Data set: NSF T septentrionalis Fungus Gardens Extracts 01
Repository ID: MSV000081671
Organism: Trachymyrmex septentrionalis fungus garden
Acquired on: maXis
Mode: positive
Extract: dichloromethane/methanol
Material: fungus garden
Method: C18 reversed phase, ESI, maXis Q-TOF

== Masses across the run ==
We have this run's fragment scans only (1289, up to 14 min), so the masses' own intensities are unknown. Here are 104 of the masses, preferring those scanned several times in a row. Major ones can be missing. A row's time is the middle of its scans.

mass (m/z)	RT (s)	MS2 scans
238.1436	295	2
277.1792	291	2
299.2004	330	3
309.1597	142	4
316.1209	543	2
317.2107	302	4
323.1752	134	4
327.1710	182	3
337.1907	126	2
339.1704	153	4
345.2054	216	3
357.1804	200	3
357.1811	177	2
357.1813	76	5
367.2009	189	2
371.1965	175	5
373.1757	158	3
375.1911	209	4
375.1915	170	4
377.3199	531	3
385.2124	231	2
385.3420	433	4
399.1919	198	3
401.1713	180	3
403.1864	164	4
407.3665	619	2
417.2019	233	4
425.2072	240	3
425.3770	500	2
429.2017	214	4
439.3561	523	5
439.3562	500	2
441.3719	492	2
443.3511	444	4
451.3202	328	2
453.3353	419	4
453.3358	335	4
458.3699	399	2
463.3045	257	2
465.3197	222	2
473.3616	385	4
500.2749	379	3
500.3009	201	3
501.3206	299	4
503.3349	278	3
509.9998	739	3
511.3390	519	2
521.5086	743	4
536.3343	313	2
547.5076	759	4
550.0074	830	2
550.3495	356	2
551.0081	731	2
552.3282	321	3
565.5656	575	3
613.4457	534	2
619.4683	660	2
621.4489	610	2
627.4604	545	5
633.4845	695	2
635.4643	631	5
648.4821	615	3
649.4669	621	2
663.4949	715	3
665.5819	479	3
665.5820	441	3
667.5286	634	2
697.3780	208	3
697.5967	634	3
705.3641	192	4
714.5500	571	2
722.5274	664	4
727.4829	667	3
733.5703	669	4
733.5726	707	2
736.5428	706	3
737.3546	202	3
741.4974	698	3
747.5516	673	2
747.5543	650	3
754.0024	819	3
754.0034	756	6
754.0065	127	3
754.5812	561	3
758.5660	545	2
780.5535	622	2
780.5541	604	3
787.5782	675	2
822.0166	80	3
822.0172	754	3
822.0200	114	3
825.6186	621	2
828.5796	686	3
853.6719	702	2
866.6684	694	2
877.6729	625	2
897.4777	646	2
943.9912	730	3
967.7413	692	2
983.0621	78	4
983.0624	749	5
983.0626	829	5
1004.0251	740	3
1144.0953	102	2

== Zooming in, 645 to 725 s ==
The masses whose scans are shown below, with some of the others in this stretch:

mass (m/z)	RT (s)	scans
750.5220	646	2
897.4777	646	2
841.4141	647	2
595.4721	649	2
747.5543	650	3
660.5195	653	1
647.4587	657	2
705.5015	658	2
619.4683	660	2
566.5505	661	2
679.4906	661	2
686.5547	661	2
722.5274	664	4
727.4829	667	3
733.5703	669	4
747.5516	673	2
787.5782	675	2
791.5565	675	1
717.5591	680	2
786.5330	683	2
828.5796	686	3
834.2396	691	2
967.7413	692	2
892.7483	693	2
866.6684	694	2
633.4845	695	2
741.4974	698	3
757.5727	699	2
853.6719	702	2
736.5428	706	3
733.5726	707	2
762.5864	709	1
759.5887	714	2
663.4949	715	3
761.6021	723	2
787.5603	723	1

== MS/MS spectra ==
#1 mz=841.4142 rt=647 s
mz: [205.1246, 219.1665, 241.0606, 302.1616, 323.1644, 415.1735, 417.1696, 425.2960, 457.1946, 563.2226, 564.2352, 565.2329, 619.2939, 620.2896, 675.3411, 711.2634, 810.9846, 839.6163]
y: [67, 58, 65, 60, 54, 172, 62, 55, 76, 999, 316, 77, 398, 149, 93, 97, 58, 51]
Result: Tentative composition C49H61O12+. This scan alone may not settle the call.

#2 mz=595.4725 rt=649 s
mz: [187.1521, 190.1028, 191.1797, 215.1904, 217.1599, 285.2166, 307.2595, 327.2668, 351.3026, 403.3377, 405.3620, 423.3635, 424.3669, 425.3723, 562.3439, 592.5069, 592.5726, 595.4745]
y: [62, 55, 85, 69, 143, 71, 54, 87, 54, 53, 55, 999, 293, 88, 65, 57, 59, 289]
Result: Tentative composition C39H63O4+. This scan alone may not settle the call.
Fragment ions: 595.4745 = C39H63O4+ precursor | 423.3635 = C30H47O+ (C9H16O3 lost) | 351.3026 = C26H39+ | 327.2668 = C23H35O+ | 191.1797 = C14H23+

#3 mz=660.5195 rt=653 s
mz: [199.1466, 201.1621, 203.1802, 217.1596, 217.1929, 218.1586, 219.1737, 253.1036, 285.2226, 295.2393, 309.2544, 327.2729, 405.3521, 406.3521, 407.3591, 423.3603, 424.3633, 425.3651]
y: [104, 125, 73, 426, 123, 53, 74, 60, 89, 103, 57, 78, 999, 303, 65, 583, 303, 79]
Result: The ion is C40H70NO6+.

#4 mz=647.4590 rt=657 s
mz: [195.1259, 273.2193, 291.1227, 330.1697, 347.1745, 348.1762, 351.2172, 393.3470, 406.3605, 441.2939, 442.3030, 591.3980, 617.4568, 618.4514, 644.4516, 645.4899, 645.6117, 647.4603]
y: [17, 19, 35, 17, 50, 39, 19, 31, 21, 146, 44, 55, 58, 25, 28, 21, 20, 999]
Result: Tentative composition C42H64O3P+. This scan alone may not settle the call.

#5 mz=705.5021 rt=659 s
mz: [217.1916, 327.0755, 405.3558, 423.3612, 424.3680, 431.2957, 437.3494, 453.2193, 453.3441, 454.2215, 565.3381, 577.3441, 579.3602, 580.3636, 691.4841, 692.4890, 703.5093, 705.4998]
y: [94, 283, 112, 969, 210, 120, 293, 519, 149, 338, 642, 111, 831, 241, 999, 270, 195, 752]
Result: Tentative composition C45H70O4P+. This scan alone may not settle the call.
Fragment ions: 705.4998 = C45H70O4P+ precursor | 691.4841 = C44H68O4P+ (CH2 lost) | 579.3602 = C36H52O4P+ (C9H18 lost) | 577.3441 = C36H50O4P+ (C9H20 lost) | 453.2193 = C27H34O4P+ | 424.3680 = C30H48O+•
Candidates for C45H69O4P [M+H]+, with the chance of each: tris(2-nonylphenyl) phosphate, CCCCCCCCCc1ccccc1OP(=O)(Oc1ccccc1CCCCCCCCC)Oc1ccccc1CCCCCCCCC, p=0.13 | tris(4-nonylphenyl) phosphate, CCCCCCCCCc1ccc(OP(=O)(Oc2ccc(CCCCCCCCC)cc2)Oc2ccc(CCCCCCCCC)cc2)cc1, p=0.03 | other, p=0.84

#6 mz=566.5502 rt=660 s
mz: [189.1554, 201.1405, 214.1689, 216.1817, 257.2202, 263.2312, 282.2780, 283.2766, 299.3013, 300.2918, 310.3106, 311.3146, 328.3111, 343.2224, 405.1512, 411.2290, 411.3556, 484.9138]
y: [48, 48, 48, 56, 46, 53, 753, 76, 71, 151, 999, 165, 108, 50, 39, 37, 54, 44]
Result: A weak lead: Cer 36:1;O2, C36H71NO3, [M+H]+. This scan alone may not settle the call.
Fragment ions: 310.3106 = C20H40NO+ | 282.2780 = C18H36NO+

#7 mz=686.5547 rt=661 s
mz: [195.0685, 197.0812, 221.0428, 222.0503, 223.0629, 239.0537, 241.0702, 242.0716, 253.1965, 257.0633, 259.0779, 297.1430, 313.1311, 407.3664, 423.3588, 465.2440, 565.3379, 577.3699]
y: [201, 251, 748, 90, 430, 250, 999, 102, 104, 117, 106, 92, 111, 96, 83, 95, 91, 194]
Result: Tentative composition C39H76NO8+. This scan alone may not settle the call.

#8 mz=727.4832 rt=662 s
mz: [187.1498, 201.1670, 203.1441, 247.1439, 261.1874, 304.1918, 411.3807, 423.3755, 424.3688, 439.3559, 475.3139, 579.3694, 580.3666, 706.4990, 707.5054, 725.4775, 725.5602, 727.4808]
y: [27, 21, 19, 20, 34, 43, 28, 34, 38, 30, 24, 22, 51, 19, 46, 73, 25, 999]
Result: Tentative composition C45H69NaO4P+. This ion alone may not settle the call.

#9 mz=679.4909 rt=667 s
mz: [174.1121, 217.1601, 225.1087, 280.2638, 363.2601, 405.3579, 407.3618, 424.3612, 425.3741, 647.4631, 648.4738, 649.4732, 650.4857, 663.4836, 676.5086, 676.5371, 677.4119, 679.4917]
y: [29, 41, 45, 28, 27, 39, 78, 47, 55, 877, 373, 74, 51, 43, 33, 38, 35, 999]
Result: Losses from the precursor: CH4O to 647.4631. Tentative formulas, best first: C35H71N2O8S+, score 0.28. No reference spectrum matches.

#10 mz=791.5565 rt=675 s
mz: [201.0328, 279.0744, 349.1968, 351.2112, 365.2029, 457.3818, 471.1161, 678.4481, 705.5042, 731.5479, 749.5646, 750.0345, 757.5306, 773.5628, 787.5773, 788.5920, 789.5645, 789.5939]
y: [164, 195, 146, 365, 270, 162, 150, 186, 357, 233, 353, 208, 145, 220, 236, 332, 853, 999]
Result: Tentative composition C44H81NaO8P+. This ion alone may not settle the call.

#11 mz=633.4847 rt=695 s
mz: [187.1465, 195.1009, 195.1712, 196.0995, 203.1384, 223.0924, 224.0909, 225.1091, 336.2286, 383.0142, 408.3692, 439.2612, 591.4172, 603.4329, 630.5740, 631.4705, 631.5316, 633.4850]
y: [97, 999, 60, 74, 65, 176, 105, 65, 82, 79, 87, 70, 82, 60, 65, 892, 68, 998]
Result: Tentative formulas, best first: C37H65N2O6+, score 0.09. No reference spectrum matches.

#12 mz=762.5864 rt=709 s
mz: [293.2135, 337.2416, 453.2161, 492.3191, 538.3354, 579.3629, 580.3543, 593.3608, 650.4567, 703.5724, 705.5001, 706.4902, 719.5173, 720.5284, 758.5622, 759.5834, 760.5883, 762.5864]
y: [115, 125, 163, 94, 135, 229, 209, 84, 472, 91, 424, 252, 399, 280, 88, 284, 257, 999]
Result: Formula: undetermined. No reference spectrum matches.

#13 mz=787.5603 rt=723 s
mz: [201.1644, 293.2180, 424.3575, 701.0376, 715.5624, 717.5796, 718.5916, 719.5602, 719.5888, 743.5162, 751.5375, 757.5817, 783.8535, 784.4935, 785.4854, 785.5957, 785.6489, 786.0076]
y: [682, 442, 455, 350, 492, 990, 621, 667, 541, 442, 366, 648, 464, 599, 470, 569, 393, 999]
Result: Tentative composition C42H80N2O9P+. This ion alone may not settle the call.

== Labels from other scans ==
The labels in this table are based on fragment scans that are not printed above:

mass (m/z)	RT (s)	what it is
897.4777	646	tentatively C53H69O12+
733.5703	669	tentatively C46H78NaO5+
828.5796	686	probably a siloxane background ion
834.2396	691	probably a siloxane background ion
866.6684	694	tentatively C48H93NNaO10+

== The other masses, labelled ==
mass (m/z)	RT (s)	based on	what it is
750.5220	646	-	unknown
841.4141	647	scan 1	tentatively C49H61O12+
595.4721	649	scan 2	tentatively C39H63O4+
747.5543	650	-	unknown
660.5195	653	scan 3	probably C40H70NO6+
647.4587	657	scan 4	tentatively C42H64O3P+
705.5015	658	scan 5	tentatively C45H70O4P+
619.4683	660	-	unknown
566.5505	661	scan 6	tentatively Cer 36:1;O2, C36H71NO3 [M+H]+
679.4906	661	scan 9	unknown
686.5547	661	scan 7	tentatively C39H76NO8+
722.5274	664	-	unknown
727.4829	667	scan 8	tentatively C45H69NaO4P+
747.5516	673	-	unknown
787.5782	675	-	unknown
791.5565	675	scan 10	tentatively C44H81NaO8P+
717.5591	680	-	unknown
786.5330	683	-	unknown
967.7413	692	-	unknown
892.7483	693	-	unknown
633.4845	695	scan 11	unknown
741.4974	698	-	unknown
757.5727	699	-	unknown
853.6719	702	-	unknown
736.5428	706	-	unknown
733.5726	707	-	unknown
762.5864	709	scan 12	unknown
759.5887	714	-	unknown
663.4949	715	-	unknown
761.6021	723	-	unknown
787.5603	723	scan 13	tentatively C42H80N2O9P+